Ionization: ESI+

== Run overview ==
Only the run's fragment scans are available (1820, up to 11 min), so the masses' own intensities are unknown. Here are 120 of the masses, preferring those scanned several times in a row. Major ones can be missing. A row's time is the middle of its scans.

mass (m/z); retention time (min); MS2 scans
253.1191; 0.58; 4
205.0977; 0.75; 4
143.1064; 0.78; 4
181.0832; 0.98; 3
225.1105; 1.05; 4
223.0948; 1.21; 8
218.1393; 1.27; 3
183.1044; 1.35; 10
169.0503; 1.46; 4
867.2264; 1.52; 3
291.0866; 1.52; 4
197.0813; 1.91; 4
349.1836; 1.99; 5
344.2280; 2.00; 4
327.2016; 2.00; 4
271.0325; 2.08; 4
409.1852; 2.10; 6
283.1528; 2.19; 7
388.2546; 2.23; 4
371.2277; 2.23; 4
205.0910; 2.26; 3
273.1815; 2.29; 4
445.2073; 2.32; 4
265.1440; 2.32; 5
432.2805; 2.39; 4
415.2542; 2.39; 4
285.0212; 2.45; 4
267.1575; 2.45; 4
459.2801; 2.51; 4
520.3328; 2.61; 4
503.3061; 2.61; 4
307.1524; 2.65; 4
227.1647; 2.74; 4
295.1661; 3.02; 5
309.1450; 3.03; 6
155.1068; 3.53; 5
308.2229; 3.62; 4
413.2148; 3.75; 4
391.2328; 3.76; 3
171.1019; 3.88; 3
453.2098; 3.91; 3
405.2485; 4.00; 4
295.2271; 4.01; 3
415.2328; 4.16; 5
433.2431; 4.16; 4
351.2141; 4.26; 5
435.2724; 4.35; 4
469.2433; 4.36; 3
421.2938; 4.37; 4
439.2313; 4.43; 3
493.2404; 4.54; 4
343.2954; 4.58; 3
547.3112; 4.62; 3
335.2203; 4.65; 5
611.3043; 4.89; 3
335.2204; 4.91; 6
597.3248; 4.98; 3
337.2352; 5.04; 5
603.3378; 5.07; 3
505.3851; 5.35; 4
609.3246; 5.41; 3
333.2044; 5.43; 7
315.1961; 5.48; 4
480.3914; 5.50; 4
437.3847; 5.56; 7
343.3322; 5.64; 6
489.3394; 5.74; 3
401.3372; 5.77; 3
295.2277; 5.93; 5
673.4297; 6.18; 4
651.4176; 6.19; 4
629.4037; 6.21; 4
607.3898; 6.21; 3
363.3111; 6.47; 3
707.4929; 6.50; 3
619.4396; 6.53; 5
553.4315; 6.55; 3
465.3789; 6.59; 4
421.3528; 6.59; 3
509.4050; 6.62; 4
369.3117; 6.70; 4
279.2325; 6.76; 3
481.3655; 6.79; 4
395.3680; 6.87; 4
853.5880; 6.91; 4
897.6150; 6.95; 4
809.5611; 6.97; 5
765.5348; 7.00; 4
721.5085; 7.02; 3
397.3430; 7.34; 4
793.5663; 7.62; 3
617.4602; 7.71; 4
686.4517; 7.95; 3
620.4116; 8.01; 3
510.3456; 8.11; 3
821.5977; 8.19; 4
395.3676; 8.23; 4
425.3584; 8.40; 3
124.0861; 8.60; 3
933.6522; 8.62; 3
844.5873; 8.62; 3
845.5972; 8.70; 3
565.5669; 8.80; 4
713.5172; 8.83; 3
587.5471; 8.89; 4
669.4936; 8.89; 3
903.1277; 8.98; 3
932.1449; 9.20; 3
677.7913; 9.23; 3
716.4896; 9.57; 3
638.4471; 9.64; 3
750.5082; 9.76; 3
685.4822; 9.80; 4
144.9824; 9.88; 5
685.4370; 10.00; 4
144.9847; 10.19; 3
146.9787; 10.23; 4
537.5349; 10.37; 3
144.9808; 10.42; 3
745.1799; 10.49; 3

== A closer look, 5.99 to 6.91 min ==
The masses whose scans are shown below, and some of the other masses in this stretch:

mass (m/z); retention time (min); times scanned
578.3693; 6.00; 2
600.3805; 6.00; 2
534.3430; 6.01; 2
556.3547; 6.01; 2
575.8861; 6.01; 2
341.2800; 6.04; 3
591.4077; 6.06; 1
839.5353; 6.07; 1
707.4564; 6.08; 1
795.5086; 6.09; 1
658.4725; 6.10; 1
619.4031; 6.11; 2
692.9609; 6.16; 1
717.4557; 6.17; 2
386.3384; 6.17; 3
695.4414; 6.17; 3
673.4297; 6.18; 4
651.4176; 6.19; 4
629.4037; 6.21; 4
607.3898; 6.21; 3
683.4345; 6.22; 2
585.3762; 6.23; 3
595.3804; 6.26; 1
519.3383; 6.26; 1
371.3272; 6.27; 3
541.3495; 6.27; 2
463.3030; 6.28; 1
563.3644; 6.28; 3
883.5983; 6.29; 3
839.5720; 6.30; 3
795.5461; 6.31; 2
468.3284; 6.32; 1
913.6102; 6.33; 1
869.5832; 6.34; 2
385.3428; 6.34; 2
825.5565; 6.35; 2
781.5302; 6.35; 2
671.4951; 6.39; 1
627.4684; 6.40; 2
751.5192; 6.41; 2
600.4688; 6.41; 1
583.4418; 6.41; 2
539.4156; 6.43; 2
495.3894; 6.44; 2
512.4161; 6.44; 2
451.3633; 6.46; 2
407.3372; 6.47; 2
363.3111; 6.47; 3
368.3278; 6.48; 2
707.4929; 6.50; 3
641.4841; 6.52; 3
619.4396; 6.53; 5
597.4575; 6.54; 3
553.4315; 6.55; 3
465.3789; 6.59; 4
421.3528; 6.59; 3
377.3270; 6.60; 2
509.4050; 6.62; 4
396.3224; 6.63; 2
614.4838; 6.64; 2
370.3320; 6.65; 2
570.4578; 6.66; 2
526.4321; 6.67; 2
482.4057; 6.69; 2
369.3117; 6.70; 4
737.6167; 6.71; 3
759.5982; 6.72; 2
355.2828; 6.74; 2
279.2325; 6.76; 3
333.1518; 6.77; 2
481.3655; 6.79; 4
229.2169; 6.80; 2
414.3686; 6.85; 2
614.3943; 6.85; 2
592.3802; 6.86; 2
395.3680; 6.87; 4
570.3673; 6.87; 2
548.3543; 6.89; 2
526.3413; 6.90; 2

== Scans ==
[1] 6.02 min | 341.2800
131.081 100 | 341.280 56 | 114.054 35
C19H37N2O3+; most likely C19H36N2O3 as [M+H]+. No structure assigned. This scan alone may not settle the call.
Fragment ions: m/z 341.280 precursor; m/z 131.081 C5H11N2O2+; m/z 114.054 C5H8NO2+

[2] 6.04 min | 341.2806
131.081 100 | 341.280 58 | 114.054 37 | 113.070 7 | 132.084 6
C19H37N2O3+; most likely C19H36N2O3 as [M+H]+. No structure assigned. This scan alone may not settle the call.
Fragment ions: m/z 341.280 precursor; m/z 131.081 C5H11N2O2+; m/z 114.054 C5H8NO2+

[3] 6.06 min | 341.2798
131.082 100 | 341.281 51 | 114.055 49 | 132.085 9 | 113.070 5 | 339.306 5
C19H37N2O3+; most likely C19H36N2O3 as [M+H]+. No structure assigned. This scan alone may not settle the call.
Fragment ions: m/z 341.281 precursor; m/z 131.082 C5H11N2O2+; m/z 114.055 C5H8NO2+

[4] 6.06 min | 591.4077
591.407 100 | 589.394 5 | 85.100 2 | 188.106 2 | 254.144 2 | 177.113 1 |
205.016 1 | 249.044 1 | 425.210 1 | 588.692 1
Ion formula C29H60NaO10+; adduct and structure open. This ion alone may not settle the call.

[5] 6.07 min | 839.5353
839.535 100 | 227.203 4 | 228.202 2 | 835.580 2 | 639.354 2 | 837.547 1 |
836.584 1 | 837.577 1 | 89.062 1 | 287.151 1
Tentative composition C40H80NaO16+. This ion alone may not settle the call.

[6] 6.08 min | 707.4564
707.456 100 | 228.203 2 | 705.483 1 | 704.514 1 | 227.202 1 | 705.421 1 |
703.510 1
Tentative composition C34H68NaO13+. This scan alone may not settle the call.

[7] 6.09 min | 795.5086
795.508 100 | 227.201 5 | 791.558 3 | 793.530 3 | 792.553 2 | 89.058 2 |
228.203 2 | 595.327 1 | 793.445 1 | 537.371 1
Ion formula C38H76NaO15+; adduct and structure open. This ion alone may not settle the call.

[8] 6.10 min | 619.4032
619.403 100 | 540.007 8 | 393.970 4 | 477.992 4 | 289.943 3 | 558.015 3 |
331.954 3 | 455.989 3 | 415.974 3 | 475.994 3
Tentative composition C30H60NaO11+. This scan alone may not settle the call.

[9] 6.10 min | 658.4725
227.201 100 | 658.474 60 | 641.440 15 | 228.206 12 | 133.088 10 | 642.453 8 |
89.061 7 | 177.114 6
Tentative composition C32H68NO12+. This scan alone may not settle the call.
Fragment ions: m/z 658.474 precursor; m/z 227.201 C14H27O2+; m/z 89.061 C4H9O2+

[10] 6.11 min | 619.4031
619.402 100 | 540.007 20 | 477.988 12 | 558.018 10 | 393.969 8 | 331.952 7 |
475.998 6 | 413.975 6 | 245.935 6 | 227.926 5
Tentative composition C30H60NaO11+. This scan alone may not settle the call.

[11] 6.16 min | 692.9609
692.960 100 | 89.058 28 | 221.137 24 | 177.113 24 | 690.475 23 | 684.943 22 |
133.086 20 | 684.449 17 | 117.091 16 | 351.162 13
By mass alone: 133.086 C6H13O3+. Possible markers: 133.086 (polyethylene glycol unit).

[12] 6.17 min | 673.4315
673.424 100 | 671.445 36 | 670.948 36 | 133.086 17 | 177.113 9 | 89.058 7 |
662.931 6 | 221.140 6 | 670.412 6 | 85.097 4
By mass alone: 133.086 C6H13O3+. Possible markers: 133.086 (polyethylene glycol unit).

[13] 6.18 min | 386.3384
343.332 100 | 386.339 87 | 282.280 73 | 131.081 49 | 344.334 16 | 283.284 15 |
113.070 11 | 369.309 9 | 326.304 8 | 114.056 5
Precursor loses HNCO to 343.332. Formula candidates: C21H44N3O3+ 0.89. If right, neutral C21H43N3O3, [M+H]+. If C21H44N3O3+: peaks explained: 343.332 C20H43N2O2+, 282.280 C18H36NO+, 131.081 C5H11N2O2+, 114.056 C5H8NO2+.

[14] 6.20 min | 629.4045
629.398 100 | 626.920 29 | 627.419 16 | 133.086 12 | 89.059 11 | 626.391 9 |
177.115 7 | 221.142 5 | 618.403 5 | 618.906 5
By mass alone: 89.059 C4H9O2+. Possible markers: 89.059 (polyethylene glycol unit).

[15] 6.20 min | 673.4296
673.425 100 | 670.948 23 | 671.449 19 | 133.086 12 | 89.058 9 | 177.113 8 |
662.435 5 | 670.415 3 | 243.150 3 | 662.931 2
Unassigned.

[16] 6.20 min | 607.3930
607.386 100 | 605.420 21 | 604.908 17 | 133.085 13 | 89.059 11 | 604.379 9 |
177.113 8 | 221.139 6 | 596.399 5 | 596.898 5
Unassigned.

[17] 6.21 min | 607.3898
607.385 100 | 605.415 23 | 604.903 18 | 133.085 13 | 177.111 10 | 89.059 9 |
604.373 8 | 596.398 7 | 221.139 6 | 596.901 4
By mass alone: 89.059 C4H9O2+. Possible markers: 89.059 (polyethylene glycol unit).

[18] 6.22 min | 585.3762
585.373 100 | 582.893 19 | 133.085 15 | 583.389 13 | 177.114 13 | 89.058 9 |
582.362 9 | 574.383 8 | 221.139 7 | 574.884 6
Tentative composition C33H54NaO7+. This scan alone may not settle the call.

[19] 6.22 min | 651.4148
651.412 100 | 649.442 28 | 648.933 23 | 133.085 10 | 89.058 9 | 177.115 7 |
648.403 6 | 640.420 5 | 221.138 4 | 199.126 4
No confident match or formula.

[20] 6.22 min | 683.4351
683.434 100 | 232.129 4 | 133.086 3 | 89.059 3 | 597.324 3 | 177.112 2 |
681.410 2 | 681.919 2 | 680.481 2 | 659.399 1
Tentative composition C37H63O11+. This scan alone may not settle the call.

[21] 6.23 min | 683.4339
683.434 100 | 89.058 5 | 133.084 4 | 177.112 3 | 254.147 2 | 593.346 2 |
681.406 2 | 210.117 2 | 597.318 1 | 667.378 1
Tentative composition C37H63O11+. This scan alone may not settle the call.

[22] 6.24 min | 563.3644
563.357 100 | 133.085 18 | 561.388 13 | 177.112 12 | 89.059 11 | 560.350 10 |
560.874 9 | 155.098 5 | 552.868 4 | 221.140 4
Unknown.

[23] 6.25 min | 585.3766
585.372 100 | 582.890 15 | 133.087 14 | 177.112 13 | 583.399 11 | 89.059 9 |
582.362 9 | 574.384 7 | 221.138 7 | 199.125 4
By mass alone: 133.087 C6H13O3+. Possible markers: 133.087 (polyethylene glycol unit).

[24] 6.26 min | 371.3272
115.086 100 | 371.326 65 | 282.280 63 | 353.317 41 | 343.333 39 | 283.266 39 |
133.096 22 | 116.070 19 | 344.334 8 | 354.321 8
Tentative composition C21H43N2O3+. This scan alone may not settle the call.
Fragment ions: m/z 371.326 precursor; m/z 353.317 C21H41N2O2+ (H2O lost); m/z 343.333 C20H43N2O2+ (CO lost); m/z 282.280 C18H36NO+ (C3H7NO2 lost); m/z 116.070 C5H10NO2+; m/z 115.086 C5H11N2O+

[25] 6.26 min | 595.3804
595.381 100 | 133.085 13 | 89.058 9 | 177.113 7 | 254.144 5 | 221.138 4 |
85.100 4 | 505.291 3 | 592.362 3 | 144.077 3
Tentative composition C31H56NaO9+. This ion alone may not settle the call.

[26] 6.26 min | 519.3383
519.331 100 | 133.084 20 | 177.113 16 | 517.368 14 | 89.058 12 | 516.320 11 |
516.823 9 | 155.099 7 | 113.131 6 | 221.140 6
Unassigned.

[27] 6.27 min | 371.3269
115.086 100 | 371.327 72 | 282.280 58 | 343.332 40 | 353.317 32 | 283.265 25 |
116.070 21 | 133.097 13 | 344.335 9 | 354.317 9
Tentative composition C21H43N2O3+. This scan alone may not settle the call.
Fragment ions: m/z 371.327 precursor; m/z 353.317 C21H41N2O2+ (H2O lost); m/z 343.332 C20H43N2O2+ (CO lost); m/z 282.280 C18H36NO+ (C3H7NO2 lost); m/z 133.097 C5H13N2O2+; m/z 116.070 C5H10NO2+; m/z 115.086 C5H11N2O+

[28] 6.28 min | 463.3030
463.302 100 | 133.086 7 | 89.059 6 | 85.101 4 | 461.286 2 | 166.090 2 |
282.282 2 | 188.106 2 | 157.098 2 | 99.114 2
Tentative composition C25H44NaO6+. This ion alone may not settle the call.

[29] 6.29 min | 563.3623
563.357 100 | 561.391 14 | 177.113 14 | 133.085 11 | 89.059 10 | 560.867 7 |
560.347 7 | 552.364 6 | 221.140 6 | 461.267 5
Not annotated.

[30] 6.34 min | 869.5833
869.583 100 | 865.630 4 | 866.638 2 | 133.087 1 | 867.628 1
Tentative composition C42H86NaO16+. This ion alone may not settle the call.

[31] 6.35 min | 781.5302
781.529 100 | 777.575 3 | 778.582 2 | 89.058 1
Tentative composition C38H78NaO14+. This ion alone may not settle the call.

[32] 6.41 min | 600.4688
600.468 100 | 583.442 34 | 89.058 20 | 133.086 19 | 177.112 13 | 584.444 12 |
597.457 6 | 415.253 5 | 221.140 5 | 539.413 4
Tentatively Polidocanol, CCCCCCCCCCCCOCCOCCOCCOCCOCCOCCOCCOCCOCCO or a related isomer (C30H62O10, [M+NH4]+).
Fragment ions: m/z 583.442 C30H63O10+ (NH3 lost); m/z 539.413 C28H59O9+ (C2H7NO lost); m/z 415.253 C18H39O10+ (C12H27N lost); m/z 177.112 C8H17O4+; m/z 133.086 C6H13O3+

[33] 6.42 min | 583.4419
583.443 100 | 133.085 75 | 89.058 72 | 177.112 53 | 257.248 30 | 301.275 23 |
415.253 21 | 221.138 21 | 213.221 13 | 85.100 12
Comes out with scan 32, and the two masses fit one molecule, C30H62O10, as [M+NH4]+ there and [M+H]+ here. Tentatively Polidocanol, CCCCCCCCCCCCOCCOCCOCCOCCOCCOCCOCCOCCOCCO or a related isomer (C30H62O10, [M+H]+).
Fragment ions: m/z 583.443 precursor; m/z 415.253 C18H39O10+ (C12H24 lost); m/z 301.275 C18H37O3+; m/z 257.248 C16H33O2+; m/z 221.138 C10H21O5+; m/z 213.221 C14H29O+; m/z 177.112 C8H17O4+; m/z 133.085 C6H13O3+; m/z 85.100 C6H13+

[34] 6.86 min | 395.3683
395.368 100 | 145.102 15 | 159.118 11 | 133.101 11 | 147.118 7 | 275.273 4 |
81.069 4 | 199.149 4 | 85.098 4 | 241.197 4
Ion formula C29H47+; adduct and structure open. This scan alone may not settle the call.

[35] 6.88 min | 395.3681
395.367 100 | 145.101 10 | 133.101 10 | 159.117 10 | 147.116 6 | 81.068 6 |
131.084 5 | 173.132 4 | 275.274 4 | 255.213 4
Tentative composition C29H47+. Likely class: Steroids and steroid derivatives.
Structure candidates, most likely first: Ikshusterol, CCC(CCC(C)C1CCC2C3C(O)C=C4CC(O)CCC4(C)C3CCC12C)C(C)C as [M+H-2H2O]+ (19%); Stigmast-4-ene-3,6-diol, CCC(CCC(C)C1CCC2C3CC(O)C4=CC(O)CCC4(C)C3CCC12C)C(C)C as [M+H-2H2O]+ (4%); CCC(CCC(C)C1CCC2C3C=CC4=CC=CCC4(C)C3CCC12C)C(C)C as [M+H]+ (4%); other (73%)
Fragment ions: m/z 395.367 precursor; m/z 275.274 C20H35+ (C9H12 lost); m/z 173.132 C13H17+; m/z 159.117 C12H15+; m/z 145.101 C11H13+; m/z 133.101 C10H13+

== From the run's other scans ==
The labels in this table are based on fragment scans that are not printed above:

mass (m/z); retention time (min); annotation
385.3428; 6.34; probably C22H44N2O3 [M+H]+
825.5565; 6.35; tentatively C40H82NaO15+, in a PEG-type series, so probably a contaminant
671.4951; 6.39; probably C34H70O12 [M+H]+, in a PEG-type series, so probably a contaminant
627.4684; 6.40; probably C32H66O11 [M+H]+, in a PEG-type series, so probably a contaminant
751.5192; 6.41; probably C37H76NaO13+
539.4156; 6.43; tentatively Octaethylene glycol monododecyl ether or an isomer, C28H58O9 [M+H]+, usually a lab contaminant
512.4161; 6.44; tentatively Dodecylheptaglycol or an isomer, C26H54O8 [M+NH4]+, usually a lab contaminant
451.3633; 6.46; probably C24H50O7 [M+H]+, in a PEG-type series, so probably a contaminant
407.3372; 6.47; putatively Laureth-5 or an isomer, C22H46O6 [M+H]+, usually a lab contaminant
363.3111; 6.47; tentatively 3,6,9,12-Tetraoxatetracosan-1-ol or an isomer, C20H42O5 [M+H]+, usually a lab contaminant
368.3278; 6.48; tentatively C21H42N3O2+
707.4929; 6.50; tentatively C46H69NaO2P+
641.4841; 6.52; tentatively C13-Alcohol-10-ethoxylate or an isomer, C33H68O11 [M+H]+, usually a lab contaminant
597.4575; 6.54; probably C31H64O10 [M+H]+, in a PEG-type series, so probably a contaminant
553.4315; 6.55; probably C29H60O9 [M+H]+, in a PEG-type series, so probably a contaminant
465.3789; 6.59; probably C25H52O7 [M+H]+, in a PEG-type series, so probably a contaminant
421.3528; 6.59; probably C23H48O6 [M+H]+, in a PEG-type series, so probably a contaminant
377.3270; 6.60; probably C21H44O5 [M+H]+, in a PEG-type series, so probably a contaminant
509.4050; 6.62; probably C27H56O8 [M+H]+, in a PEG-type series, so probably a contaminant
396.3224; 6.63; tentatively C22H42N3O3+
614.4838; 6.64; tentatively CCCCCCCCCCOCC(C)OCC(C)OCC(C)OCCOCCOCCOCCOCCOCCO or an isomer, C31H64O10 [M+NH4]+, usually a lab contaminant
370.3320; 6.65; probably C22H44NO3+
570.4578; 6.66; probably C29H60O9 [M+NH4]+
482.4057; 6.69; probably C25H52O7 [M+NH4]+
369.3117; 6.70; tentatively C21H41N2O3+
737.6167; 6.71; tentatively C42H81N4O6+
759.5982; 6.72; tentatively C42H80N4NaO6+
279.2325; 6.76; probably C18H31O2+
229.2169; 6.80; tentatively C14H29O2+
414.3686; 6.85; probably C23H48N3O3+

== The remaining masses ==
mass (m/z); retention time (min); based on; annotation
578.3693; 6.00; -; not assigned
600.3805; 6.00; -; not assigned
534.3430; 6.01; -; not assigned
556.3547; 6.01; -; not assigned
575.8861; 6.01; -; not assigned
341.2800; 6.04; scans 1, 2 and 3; probably C19H36N2O3 [M+H]+
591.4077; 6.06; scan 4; probably C29H60NaO10+
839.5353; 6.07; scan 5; tentatively C40H80NaO16+
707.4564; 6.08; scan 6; tentatively C34H68NaO13+
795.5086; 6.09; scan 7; probably C38H76NaO15+
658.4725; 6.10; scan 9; tentatively C32H68NO12+
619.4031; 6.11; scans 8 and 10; tentatively C30H60NaO11+
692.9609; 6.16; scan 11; not assigned
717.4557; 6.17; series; probably a PEG-type polymer or detergent, in a series with steps of C2H4O
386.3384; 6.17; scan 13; not assigned
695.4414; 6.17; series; probably a PEG-type polymer or detergent, in a series with steps of C2H4O
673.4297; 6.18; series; probably a PEG-type polymer or detergent, in a series with steps of C2H4O
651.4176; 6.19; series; probably a PEG-type polymer or detergent, in a series with steps of C2H4O
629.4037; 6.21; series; probably a PEG-type polymer or detergent, in a series with steps of C2H4O
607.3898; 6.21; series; probably a PEG-type polymer or detergent, in a series with steps of C2H4O
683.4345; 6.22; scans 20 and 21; tentatively C37H63O11+
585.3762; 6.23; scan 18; tentatively C33H54NaO7+, in a PEG-type series, so probably a contaminant
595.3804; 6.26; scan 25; tentatively C31H56NaO9+
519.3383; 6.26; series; probably a PEG-type polymer or detergent, in a series with steps of C2H4O
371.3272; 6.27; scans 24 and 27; tentatively C21H43N2O3+
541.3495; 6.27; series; probably a PEG-type polymer or detergent, in a series with steps of C2H4O
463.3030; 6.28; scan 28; tentatively C25H44NaO6+
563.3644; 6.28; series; probably a PEG-type polymer or detergent, in a series with steps of C2H4O
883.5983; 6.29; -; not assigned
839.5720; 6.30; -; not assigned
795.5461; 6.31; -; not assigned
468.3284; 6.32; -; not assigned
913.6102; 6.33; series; probably a PEG-type polymer or detergent, in a series with steps of C2H4O
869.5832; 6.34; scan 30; tentatively C42H86NaO16+, in a PEG-type series, so probably a contaminant
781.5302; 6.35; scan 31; tentatively C38H78NaO14+, in a PEG-type series, so probably a contaminant
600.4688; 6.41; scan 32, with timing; probably [M+NH4]+ of the molecule that gives 583.4418 (tentatively Polidocanol or an isomer), usually a lab contaminant
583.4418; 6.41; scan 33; tentatively Polidocanol or an isomer, C30H62O10 [M+H]+, usually a lab contaminant
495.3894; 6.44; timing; probably [M+H]+ of the molecule that gives 512.4161 (tentatively Dodecylheptaglycol or an isomer), usually a lab contaminant
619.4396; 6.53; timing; probably [M+Na]+ of the molecule that gives 597.4575 (C31H64O10), in a PEG-type series, so probably a contaminant
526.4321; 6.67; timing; probably [M+NH4]+ of the molecule that gives 509.4050 (C27H56O8), in a PEG-type series, so probably a contaminant
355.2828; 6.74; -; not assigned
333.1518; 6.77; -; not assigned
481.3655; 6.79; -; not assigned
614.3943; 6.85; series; probably a PEG-type polymer or detergent, in a series with steps of C2H4O
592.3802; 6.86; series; probably a PEG-type polymer or detergent, in a series with steps of C2H4O
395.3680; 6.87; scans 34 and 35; probably C29H47+
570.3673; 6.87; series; probably a PEG-type polymer or detergent, in a series with steps of C2H4O
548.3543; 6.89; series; probably a PEG-type polymer or detergent, in a series with steps of C2H4O
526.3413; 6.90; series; probably a PEG-type polymer or detergent, in a series with steps of C2H4O

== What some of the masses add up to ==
- At 6.41 min, 2 masses probably come from one molecule, tentatively Polidocanol or an isomer (C30H62O10), usually a lab contaminant: 583.4418 [M+H]+ and 600.4688 [M+NH4]+.
- At 6.44 min, 2 masses probably come from one molecule, tentatively Dodecylheptaglycol or an isomer (C26H54O8), usually a lab contaminant: 512.4161 [M+NH4]+ and 495.3894 [M+H]+.
- At 6.54 min, 2 masses probably come from one molecule, C31H64O10, in a PEG-type series, so probably a contaminant: 597.4575 [M+H]+ and 619.4396 [M+Na]+.
- At 6.62 min, 2 masses probably come from one molecule, C27H56O8, in a PEG-type series, so probably a contaminant: 509.4050 [M+H]+ and 526.4321 [M+NH4]+.